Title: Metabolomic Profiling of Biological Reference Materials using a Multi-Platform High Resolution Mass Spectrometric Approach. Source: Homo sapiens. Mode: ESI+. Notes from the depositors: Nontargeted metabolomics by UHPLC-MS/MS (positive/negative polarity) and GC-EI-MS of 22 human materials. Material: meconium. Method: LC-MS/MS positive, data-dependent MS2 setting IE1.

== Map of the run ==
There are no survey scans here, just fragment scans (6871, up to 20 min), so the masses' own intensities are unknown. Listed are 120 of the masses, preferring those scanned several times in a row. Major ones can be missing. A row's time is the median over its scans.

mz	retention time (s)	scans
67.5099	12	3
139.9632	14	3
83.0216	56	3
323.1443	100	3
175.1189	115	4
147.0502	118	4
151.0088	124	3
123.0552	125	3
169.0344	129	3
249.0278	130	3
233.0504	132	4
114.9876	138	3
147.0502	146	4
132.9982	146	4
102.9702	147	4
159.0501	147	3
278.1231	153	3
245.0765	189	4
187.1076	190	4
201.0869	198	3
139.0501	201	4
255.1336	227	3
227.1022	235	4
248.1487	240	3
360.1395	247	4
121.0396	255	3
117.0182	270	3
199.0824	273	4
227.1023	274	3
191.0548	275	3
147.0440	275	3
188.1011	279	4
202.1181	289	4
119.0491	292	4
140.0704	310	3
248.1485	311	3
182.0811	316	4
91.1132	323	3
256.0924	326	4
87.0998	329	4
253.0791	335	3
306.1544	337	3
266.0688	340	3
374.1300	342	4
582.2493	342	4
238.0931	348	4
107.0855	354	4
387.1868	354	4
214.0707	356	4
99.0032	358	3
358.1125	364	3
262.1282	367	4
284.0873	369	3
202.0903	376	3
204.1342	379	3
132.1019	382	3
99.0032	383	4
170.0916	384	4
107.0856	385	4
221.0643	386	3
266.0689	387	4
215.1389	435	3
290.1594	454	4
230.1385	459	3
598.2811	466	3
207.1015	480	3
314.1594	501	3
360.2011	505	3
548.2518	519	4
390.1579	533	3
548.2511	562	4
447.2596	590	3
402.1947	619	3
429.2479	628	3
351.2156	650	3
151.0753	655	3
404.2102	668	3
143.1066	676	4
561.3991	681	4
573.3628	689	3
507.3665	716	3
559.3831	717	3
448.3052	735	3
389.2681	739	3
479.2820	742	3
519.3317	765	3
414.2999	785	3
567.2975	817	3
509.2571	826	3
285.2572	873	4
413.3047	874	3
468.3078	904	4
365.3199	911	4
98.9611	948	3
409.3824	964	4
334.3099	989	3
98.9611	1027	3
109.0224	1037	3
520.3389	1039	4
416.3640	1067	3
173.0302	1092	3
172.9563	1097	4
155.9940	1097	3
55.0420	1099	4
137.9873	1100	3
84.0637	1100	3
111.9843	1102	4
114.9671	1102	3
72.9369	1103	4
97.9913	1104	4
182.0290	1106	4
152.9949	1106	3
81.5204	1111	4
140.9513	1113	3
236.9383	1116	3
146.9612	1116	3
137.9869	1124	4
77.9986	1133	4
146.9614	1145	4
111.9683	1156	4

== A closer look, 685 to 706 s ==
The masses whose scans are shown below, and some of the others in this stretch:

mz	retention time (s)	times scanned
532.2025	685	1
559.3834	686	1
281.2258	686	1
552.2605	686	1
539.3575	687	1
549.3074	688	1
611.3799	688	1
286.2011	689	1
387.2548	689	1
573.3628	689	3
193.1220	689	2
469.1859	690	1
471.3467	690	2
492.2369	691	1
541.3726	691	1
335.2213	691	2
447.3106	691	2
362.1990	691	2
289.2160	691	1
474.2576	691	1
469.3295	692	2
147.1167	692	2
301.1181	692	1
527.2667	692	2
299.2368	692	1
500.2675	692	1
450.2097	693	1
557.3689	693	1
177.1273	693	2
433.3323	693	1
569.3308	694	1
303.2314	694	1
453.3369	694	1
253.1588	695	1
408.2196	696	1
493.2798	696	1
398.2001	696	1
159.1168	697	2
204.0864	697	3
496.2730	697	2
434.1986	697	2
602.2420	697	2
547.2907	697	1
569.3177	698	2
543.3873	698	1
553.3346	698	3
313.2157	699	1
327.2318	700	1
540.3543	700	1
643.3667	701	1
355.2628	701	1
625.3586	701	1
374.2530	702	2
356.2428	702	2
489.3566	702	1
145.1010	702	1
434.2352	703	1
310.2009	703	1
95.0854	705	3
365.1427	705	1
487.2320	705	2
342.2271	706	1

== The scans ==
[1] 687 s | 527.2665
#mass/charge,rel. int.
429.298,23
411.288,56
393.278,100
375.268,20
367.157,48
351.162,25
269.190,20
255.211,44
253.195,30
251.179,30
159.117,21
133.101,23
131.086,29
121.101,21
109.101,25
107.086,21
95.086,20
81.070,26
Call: Tentative formulas, best first: C29H40N2O5P+ 0.51. The first would be C29H39N2O5P as [M+H]+. If C29H40N2O5P+: assigned product ions: 393.278 C27H37O2+, 375.268 C27H35O+, 269.190 C19H25O+, 255.211 C19H27+, 253.195 C19H25+, 251.179 C19H23+, 159.117 C12H15+, 133.101 C10H13+, 131.086 C10H11+, 121.101 C9H13+, 109.101 C8H13+, 107.086 C8H11+, 95.086 C7H11+, 81.070 C6H9+. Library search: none.

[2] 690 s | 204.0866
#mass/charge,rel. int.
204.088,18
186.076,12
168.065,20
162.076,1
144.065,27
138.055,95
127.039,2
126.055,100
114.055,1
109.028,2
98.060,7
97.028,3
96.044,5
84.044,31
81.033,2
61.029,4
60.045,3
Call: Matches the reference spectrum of N-acetylglucosamine. Formula C8H15NO6, ion [M+H-H2O]+, structure N(=C(C)O)C1C(O)OC(CO)C(O)C1O.
Annotated peaks: 204.088: C8H14NO5+ (precursor) | 186.076: C8H12NO4+ (loss of H2O) | 168.065: C8H10NO3+ (loss of 2 H2O) | 162.076: C6H12NO4+ (loss of C2H2O) | 144.065: C6H10NO3+ (loss of C2H4O2) | 138.055: C7H8NO2+ | 127.039: C6H7O3+ (loss of C2H7NO2) | 126.055: C6H8NO2+ (loss of C2H6O3) | 114.055: C5H8NO2+ (loss of C3H6O3) | 109.028: C6H5O2+ | 98.060: C5H8NO+ (loss of C3H6O4) | 97.028: C5H5O2+ (loss of C3H9NO3) | 96.044: C5H6NO+ (loss of C3H8O4) | 84.044: C4H6NO+ (loss of C4H8O4) | 81.033: C5H5O+ (loss of C3H9NO4) | 61.029: C2H5O2+ (loss of C6H9NO3) | 60.045: C2H6NO+ (loss of C6H8O4)

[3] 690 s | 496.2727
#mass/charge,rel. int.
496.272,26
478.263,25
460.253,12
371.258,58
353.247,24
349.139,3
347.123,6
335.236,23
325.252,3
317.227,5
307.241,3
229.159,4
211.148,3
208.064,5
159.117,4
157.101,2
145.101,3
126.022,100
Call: Ion formula C26H42NO6S+; adduct and structure open. Confidence 1.00.
Annotated peaks: 496.272: C26H42NO6S+ (precursor) | 478.263: C26H40NO5S+ (loss of H2O) | 460.253: C26H38NO4S+ (loss of 2 H2O) | 371.258: C24H35O3+ (loss of C2H7NO3S) | 353.247: C24H33O2+ | 335.236: C24H31O+ | 317.227: C24H29+ | 208.064: C7H14NO4S+ | 126.022: C2H8NO3S+

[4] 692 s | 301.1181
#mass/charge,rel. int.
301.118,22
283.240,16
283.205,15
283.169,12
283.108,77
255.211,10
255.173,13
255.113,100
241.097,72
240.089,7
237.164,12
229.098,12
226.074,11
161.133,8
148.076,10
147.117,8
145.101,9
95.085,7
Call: Tentative composition C16H17N2O4+. A better scan would help confirm this. Confidence 0.70.
Structure candidates for C16H16N2O4 [M+H]+, most likely first: C=CC1=C(C)C(=CC2=NC(=O)C(CCC(=O)O)=C2C)NC1=O, p=0.10 | something else, p=0.90
Annotated peaks: 301.118: C16H17N2O4+ (precursor) | 283.108: C16H15N2O3+ (loss of H2O) | 255.113: C15H15N2O2+ (loss of CH2O2) | 241.097: C14H13N2O2+ (loss of C2H4O2) | 229.098: C13H13N2O2+ (loss of C3H4O2) | 226.074: C13H10N2O2+• | 148.076: C9H10NO+ (loss of C7H7NO3) | 145.101: C11H13+ (loss of C5H4N2O4) | 95.085: C7H11+

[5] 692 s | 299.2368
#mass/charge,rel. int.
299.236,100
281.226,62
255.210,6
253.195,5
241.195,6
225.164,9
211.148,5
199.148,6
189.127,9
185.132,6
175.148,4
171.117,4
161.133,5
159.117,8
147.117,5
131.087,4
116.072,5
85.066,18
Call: Level 2: pregnenolone | C21H32O2 | [M+H-H2O]+ | C1CC(C(C)=O)C2(C)CCC3C(CC=C4CC(O)CCC43C)C12.
Annotated peaks: 299.236: C21H31O+ (precursor) | 281.226: C21H29+ (loss of H2O) | 255.210: C19H27+ (loss of C2H4O) | 253.195: C19H25+ (loss of C2H6O) | 241.195: C18H25+ (loss of C3H6O) | 225.164: C17H21+ (loss of C4H10O) | 211.148: C16H19+ (loss of C5H12O) | 199.148: C15H19+ (loss of C6H12O) | 189.127: C13H17O+ (loss of C8H14) | 185.132: C14H17+ (loss of C7H14O) | 175.148: C13H19+ (loss of C8H12O) | 171.117: C13H15+ (loss of C8H16O) | 161.133: C12H17+ (loss of C9H14O) | 159.117: C12H15+ (loss of C9H16O) | 147.117: C11H15+ (loss of C10H16O)

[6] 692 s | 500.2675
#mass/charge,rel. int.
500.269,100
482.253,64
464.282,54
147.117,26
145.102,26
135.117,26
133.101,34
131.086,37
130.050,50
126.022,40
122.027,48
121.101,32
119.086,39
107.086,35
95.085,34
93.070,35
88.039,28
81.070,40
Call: Tentative composition C25H42NO7S+. Confidence 0.63.
Annotated peaks: 500.269: C25H42NO7S+ (precursor) | 147.117: C11H15+ | 145.102: C11H13+ | 135.117: C10H15+ | 133.101: C10H13+ | 131.086: C10H11+ | 130.050: C5H8NO3+ | 126.022: C2H8NO3S+ | 122.027: C3H8NO2S+ | 121.101: C9H13+ | 119.086: C9H11+ | 107.086: C8H11+ | 95.085: C7H11+ | 93.070: C7H9+ | 88.039: C3H6NO2+ | 81.070: C6H9+

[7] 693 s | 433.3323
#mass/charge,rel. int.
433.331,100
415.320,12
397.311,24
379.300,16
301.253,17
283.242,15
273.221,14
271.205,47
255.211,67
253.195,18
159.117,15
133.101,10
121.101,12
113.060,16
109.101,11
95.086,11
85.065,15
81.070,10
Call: Ion formula C27H45O4+; adduct and structure open. Confidence 1.00.
Annotated peaks: 433.331: C27H45O4+ (precursor) | 415.320: C27H43O3+ (loss of H2O) | 397.311: C27H41O2+ (loss of 2 H2O) | 379.300: C27H39O+ (loss of 3 H2O) | 301.253: C21H33O+ (loss of C6H12O3) | 283.242: C21H31+ (loss of C6H14O4) | 273.221: C19H29O+ (loss of C8H16O3) | 271.205: C19H27O+ (loss of C8H18O3) | 255.211: C19H27+ (loss of C8H18O4) | 159.117: C12H15+ | 133.101: C10H13+ | 121.101: C9H13+ | 113.060: C6H9O2+ | 109.101: C8H13+ | 95.086: C7H11+ | 85.065: C5H9O+ | 81.070: C6H9+

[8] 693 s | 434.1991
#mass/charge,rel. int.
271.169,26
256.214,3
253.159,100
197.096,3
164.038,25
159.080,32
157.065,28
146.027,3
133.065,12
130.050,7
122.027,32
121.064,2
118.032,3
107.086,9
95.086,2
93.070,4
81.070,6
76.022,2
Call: Likely formula C23H31NO5S ([M+H]+, ion C23H32NO5S+). Confidence 0.95.
Annotated peaks: 271.169: C18H23O2+ (loss of C5H9NO3S) | 253.159: C18H21O+ (loss of C5H11NO4S) | 164.038: C5H10NO3S+ | 159.080: C11H11O+ | 157.065: C11H9O+ | 133.065: C9H9O+ | 130.050: C5H8NO3+ | 122.027: C3H8NO2S+ | 107.086: C8H11+ | 81.070: C6H9+

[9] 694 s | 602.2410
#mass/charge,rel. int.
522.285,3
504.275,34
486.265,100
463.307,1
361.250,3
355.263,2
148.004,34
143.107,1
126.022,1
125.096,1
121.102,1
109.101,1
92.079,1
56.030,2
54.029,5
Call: Level 3: C26H45NO9S2 | [M+Na]+ | CC(CCC(=O)NCCS(=O)(=O)O)C1CCC2C3CCC4CC(OS(=O)(=O)O)CCC4(C)C3CC(O)C12C or isomer Could also be CC(CCC(=O)NCCS(=O)(=O)O)C1CCC2C3C(O)CC4CC(OS(=O)(=O)O)CCC4(C)C3CCC12C.
Annotated peaks: 522.285: C26H45NNaO6S+ (loss of SO3) | 504.275: C26H43NNaO5S+ (loss of H2O4S) | 486.265: C25H42O7S+•

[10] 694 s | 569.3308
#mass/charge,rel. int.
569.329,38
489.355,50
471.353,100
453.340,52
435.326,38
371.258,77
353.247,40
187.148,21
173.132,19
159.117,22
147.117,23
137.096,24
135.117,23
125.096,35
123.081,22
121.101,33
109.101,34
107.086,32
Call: Low-mass fragments fit 173.132 C13H17+, 159.117 C12H15+, 147.117 C11H15+, 137.096 C9H13O+, 135.117 C10H15+, 125.096 C8H13O+, 123.081 C8H11O+, 121.101 C9H13+, 109.101 C8H13+, 107.086 C8H11+. No confident formula. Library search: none.

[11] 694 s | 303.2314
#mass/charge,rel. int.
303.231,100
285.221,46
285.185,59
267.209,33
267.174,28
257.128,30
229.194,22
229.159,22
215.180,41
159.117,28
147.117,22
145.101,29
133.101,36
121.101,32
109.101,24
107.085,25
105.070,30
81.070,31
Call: Ion formula C20H31O2+; adduct and structure open. Confidence 1.00.
Annotated peaks: 303.231: C20H31O2+ (precursor) | 285.221: C20H29O+ (loss of H2O) | 229.194: C17H25+ (loss of C3H6O2) | 229.159: C16H21O+ (loss of C4H10O) | 215.180: C16H23+ (loss of C4H8O2) | 159.117: C12H15+ (loss of C8H16O2) | 147.117: C11H15+ (loss of C9H16O2) | 145.101: C11H13+ (loss of C9H18O2) | 133.101: C10H13+ (loss of C10H18O2) | 121.101: C9H13+ (loss of C11H18O2) | 109.101: C8H13+ (loss of C12H18O2) | 107.085: C8H11+ (loss of C12H20O2) | 105.070: C8H9+ (loss of C12H22O2) | 81.070: C6H9+

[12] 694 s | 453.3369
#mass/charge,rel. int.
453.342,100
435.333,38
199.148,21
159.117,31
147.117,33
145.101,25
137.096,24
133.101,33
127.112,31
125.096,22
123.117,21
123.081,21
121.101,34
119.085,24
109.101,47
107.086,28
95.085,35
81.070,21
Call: Low-mass fragments fit 159.117 C12H15+, 147.117 C11H15+, 145.101 C11H13+, 137.096 C9H13O+, 133.101 C10H13+, 127.112 C8H15O+, 125.096 C8H13O+, 123.117 C9H15+, 123.081 C8H11O+, 121.101 C9H13+, 119.085 C9H11+, 109.101 C8H13+, 107.086 C8H11+, 95.085 C7H11+, 81.070 C6H9+. No confident formula. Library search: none.

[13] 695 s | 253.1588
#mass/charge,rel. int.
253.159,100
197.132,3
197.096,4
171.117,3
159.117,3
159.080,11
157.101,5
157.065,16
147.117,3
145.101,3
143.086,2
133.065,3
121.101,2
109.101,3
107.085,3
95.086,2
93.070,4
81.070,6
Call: Ion formula C18H21O+; adduct and structure open. Confidence 1.00.
Annotated peaks: 253.159: C18H21O+ (precursor) | 197.132: C15H17+ (loss of C3H4O) | 197.096: C14H13O+ (loss of C4H8) | 171.117: C13H15+ (loss of C5H6O) | 159.117: C12H15+ (loss of C6H6O) | 159.080: C11H11O+ (loss of C7H10) | 157.101: C12H13+ (loss of C6H8O) | 157.065: C11H9O+ (loss of C7H12) | 147.117: C11H15+ (loss of C7H6O) | 145.101: C11H13+ (loss of C7H8O) | 143.086: C11H11+ (loss of C7H10O) | 133.065: C9H9O+ (loss of C9H12) | 121.101: C9H13+ (loss of C9H8O) | 109.101: C8H13+ (loss of C10H8O) | 107.085: C8H11+ (loss of C10H10O) | 95.086: C7H11+ (loss of C11H10O) | 93.070: C7H9+ (loss of C11H12O) | 81.070: C6H9+ (loss of C12H12O)

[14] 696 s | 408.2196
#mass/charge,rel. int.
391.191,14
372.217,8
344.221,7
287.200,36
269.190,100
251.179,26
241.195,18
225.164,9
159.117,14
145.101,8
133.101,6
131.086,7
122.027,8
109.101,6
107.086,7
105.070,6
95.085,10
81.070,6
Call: Tentative composition C22H34NO4S+. Confidence 0.78.
Annotated peaks: 372.217: C22H30NO4+ | 344.221: C21H30NO3+ (loss of CH4OS) | 287.200: C19H27O2+ (loss of C3H7NO2S) | 269.190: C19H25O+ (loss of C3H9NO3S) | 251.179: C19H23+ | 241.195: C18H25+ (loss of C4H9NO4S) | 225.164: C17H21+ (loss of C5H13NO4S) | 159.117: C12H15+ | 145.101: C11H13+ | 133.101: C10H13+ | 131.086: C10H11+ | 122.027: C3H8NO2S+ | 109.101: C8H13+ | 107.086: C8H11+ | 105.070: C8H9+ | 95.085: C7H11+ | 81.070: C6H9+

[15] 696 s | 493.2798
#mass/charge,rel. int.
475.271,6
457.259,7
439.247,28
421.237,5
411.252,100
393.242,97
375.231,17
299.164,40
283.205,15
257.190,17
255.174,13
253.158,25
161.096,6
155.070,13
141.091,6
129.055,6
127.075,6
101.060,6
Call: Ion formula C27H41O8+; adduct and structure open. Confidence 0.98.
Annotated peaks: 475.271: C27H39O7+ (loss of H2O) | 457.259: C27H37O6+ (loss of 2 H2O) | 439.247: C27H35O5+ (loss of 3 H2O) | 421.237: C27H33O4+ | 411.252: C26H35O4+ | 393.242: C26H33O3+ | 375.231: C26H31O2+ | 299.164: C19H23O3+ (loss of C8H18O5) | 283.205: C20H27O+ | 257.190: C18H25O+ | 255.174: C18H23O+ | 253.158: C18H21O+ | 161.096: C11H13O+ | 155.070: C8H11O3+ | 141.091: C8H13O2+ | 129.055: C6H9O3+ | 127.075: C7H11O2+ | 101.060: C5H9O2+

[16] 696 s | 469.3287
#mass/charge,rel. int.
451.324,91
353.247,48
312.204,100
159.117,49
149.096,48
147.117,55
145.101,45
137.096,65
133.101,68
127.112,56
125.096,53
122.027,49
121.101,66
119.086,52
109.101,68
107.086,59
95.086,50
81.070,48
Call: Tentative composition C30H45O4+. A better scan would help confirm this. Confidence 0.83.
Annotated peaks: 353.247: C24H33O2+ (loss of C6H12O2) | 159.117: C12H15+ | 149.096: C10H13O+ | 147.117: C11H15+ | 145.101: C11H13+ | 137.096: C9H13O+ | 133.101: C10H13+ | 127.112: C8H15O+ | 125.096: C8H13O+ | 121.101: C9H13+ | 119.086: C9H11+ | 109.101: C8H13+ | 107.086: C8H11+ | 95.086: C7H11+ | 81.070: C6H9+

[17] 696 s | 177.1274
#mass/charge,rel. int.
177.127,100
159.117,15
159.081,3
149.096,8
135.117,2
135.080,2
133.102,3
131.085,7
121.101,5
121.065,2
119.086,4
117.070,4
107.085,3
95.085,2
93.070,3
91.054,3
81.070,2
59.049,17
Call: Ion formula C12H17O+; adduct and structure open. Confidence 1.00.
Annotated peaks: 177.127: C12H17O+ (precursor) | 159.117: C12H15+ (loss of H2O) | 149.096: C10H13O+ (loss of C2H4) | 135.117: C10H15+ (loss of C2H2O) | 135.080: C9H11O+ (loss of C3H6) | 133.102: C10H13+ (loss of C2H4O) | 131.085: C10H11+ (loss of C2H6O) | 121.101: C9H13+ (loss of C3H4O) | 121.065: C8H9O+ (loss of C4H8) | 119.086: C9H11+ (loss of C3H6O) | 117.070: C9H9+ (loss of C3H8O) | 107.085: C8H11+ (loss of C4H6O) | 95.085: C7H11+ (loss of C5H6O) | 93.070: C7H9+ (loss of C5H8O) | 91.054: C7H7+ (loss of C5H10O) | 81.070: C6H9+ (loss of C6H8O) | 59.049: C3H7O+ (loss of C9H10)

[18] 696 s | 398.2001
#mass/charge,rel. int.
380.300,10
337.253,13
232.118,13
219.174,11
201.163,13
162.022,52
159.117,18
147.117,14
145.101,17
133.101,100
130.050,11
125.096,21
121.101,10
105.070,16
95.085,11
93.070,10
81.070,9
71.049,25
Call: Ion formula C20H32NO5S+; adduct and structure open. Confidence 0.95.
Annotated peaks: 232.118: C10H18NO5+ (loss of C10H14S) | 219.174: C15H23O+ (loss of C5H9NO4S) | 201.163: C15H21+ (loss of C5H11NO5S) | 162.022: C5H8NO3S+ | 159.117: C12H15+ | 147.117: C11H15+ | 145.101: C11H13+ | 133.101: C10H13+ | 130.050: C5H8NO3+ | 125.096: C8H13O+ | 121.101: C9H13+ | 105.070: C8H9+ | 95.085: C7H11+ | 93.070: C7H9+ | 81.070: C6H9+ | 71.049: C4H7O+

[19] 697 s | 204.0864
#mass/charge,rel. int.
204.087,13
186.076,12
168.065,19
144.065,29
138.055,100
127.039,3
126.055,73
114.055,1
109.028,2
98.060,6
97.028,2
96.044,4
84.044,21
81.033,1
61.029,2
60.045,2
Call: Ion formula C8H14NO5+; adduct and structure open. Confidence 1.00.
Annotated peaks: 204.087: C8H14NO5+ (precursor) | 186.076: C8H12NO4+ (loss of H2O) | 168.065: C8H10NO3+ (loss of 2 H2O) | 144.065: C6H10NO3+ (loss of C2H4O2) | 138.055: C7H8NO2+ | 126.055: C6H8NO2+ (loss of C2H6O3) | 98.060: C5H8NO+ (loss of C3H6O4) | 84.044: C4H6NO+ (loss of C4H8O4)

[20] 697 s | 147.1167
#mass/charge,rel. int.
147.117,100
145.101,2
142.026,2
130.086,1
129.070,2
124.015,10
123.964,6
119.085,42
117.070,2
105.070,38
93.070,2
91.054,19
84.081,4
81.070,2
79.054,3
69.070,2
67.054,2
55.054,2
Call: Ion formula C11H15+; adduct and structure open. Possibly formed in the source. Confidence 1.00.
Annotated peaks: 147.117: C11H15+ (precursor) | 119.085: C9H11+ (loss of C2H4) | 105.070: C8H9+ (loss of C3H6) | 91.054: C7H7+ (loss of C4H8) | 79.054: C6H7+ (loss of C5H8) | 67.054: C5H7+ (loss of C6H8) | 55.054: C4H7+ (loss of C7H8)

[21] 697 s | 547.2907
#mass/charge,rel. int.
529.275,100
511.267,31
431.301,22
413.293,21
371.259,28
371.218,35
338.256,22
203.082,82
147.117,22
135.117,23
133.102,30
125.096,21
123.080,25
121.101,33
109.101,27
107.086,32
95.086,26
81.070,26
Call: Losses from the precursor: C6H8O6 to 371.259. Low-mass fragments fit 147.117 C11H15+, 135.117 C10H15+, 133.102 C10H13+, 125.096 C8H13O+, 123.080 C8H11O+, 121.101 C9H13+, 109.101 C8H13+, 107.086 C8H11+, 95.086 C7H11+, 81.070 C6H9+. No confident formula. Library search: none.

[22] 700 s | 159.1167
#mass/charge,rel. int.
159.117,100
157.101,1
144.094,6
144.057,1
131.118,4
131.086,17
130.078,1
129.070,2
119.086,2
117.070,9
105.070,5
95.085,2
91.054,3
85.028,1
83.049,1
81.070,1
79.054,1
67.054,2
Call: Ion formula C12H15+; adduct and structure open. Confidence 1.00.
Annotated peaks: 159.117: C12H15+ (precursor) | 144.094: C11H12+• | 131.086: C10H11+ (loss of C2H4) | 129.070: C10H9+ (loss of C2H6) | 119.086: C9H11+ (loss of C3H4) | 117.070: C9H9+ (loss of C3H6) | 105.070: C8H9+ (loss of C4H6) | 95.085: C7H11+ (loss of C5H4) | 91.054: C7H7+ (loss of C5H8) | 81.070: C6H9+ (loss of C6H6) | 79.054: C6H7+ (loss of C6H8) | 67.054: C5H7+ (loss of C7H8)

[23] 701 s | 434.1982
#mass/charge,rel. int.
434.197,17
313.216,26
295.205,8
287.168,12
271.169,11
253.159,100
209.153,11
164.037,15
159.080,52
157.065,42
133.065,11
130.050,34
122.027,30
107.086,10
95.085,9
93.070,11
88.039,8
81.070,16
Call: Likely formula C23H31NO5S ([M+H]+, ion C23H32NO5S+). Confidence 0.92.
Annotated peaks: 434.197: C23H32NO5S+ (precursor) | 313.216: C21H29O2+ (loss of C2H3NO3S) | 295.205: C21H27O+ (loss of C2H5NO4S) | 287.168: C15H27O3S+ (loss of C8H5NO2) | 271.169: C18H23O2+ (loss of C5H9NO3S) | 253.159: C18H21O+ (loss of C5H11NO4S) | 209.153: C13H21O2+ | 164.037: C5H10NO3S+ | 159.080: C11H11O+ | 157.065: C11H9O+ | 133.065: C9H9O+ | 130.050: C5H8NO3+ | 122.027: C3H8NO2S+ | 107.086: C8H11+ | 95.085: C7H11+ | 93.070: C7H9+ | 88.039: C3H6NO2+ | 81.070: C6H9+

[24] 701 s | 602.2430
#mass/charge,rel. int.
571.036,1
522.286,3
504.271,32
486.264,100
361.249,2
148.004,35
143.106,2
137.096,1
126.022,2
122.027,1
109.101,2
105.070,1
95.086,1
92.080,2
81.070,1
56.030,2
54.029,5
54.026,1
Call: Likely formula C26H45NO9S2 ([M+Na]+, ion C26H45NNaO9S2+). Confidence 0.99.
Structure candidates for C26H45NO9S2 [M+Na]+, most likely first: Taurochenodeoxycholic acid 7-sulfate, CC(CCC(=O)NCCS(=O)(=O)O)C1CCC2C3C(OS(=O)(=O)O)CC4CC(O)CCC4(C)C3CCC12C, p=0.05 | Taurochenodeoxycholic acid 3-sulfate, CC(CCC(=O)NCCS(=O)(=O)O)C1CCC2C3C(O)CC4CC(OS(=O)(=O)O)CCC4(C)C3CCC12C, p=0.05 | something else, p=0.90
Annotated peaks: 486.264: C25H42O7S+•

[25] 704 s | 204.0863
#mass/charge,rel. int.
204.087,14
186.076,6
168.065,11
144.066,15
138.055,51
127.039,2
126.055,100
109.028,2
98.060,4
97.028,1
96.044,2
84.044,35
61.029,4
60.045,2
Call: Ion formula C8H14NO5+; adduct and structure open. Confidence 1.00.
Annotated peaks: 204.087: C8H14NO5+ (precursor) | 186.076: C8H12NO4+ (loss of H2O) | 168.065: C8H10NO3+ (loss of 2 H2O) | 144.066: C6H10NO3+ (loss of C2H4O2) | 138.055: C7H8NO2+ | 126.055: C6H8NO2+ (loss of C2H6O3) | 84.044: C4H6NO+ (loss of C4H8O4) | 61.029: C2H5O2+ (loss of C6H9NO3)

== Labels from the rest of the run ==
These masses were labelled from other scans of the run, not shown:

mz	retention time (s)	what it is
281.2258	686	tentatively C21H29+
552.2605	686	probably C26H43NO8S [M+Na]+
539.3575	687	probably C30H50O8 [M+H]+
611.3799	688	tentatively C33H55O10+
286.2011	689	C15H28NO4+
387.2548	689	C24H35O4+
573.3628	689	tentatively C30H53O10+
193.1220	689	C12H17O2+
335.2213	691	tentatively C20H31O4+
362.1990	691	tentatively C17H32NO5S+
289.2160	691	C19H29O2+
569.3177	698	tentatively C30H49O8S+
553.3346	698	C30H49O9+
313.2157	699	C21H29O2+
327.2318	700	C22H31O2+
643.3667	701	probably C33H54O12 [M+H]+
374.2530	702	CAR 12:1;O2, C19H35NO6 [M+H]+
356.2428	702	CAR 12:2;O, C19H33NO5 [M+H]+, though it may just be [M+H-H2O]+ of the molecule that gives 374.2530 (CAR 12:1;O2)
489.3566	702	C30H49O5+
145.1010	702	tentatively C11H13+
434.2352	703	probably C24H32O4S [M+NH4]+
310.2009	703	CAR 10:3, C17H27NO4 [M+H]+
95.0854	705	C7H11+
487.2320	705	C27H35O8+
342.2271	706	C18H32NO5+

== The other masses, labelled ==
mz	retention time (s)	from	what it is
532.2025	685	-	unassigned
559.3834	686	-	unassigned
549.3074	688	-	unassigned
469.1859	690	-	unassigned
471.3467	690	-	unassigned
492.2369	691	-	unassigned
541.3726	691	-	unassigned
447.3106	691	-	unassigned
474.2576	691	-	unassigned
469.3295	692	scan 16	tentatively C30H45O4+
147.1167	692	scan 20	C11H15+
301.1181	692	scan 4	tentatively C16H17N2O4+
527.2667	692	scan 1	unassigned
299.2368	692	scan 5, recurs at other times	putatively pregnenolone, C21H32O2 [M+H-H2O]+ (perhaps background, or a peak's tail)
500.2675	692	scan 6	tentatively C25H42NO7S+
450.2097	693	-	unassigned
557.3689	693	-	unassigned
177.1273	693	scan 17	C12H17O+
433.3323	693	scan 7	C27H45O4+
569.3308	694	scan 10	unassigned
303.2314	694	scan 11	C20H31O2+
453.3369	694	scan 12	unassigned
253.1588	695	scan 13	C18H21O+
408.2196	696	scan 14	tentatively C22H34NO4S+
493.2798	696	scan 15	C27H41O8+
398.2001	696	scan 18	C20H32NO5S+
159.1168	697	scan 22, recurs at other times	C12H15+ (perhaps background, or a peak's tail)
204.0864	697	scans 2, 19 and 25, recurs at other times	putatively N-acetylglucosamine, C8H15NO6 [M+H-H2O]+ (perhaps background, or a peak's tail)
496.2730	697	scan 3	C26H42NO6S+
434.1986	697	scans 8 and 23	probably C23H31NO5S [M+H]+
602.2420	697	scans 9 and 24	tentatively CC(CCC(=O)NCCS(=O)(=O)O)C1CCC2C3CCC4CC(OS(=O)(=O)O)CCC4(C)C3CC(O)C12C or an isomer, C26H45NO9S2 [M+Na]+
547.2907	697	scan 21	unassigned
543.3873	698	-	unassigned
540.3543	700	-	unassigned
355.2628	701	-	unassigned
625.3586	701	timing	probably [M+H-H2O]+ of the molecule that gives 643.3667 (C33H54O12)
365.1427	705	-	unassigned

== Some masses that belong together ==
- At 701 s, 2 masses probably come from one molecule, C33H54O12: 643.3667 [M+H]+ and 625.3586 [M+H-H2O]+.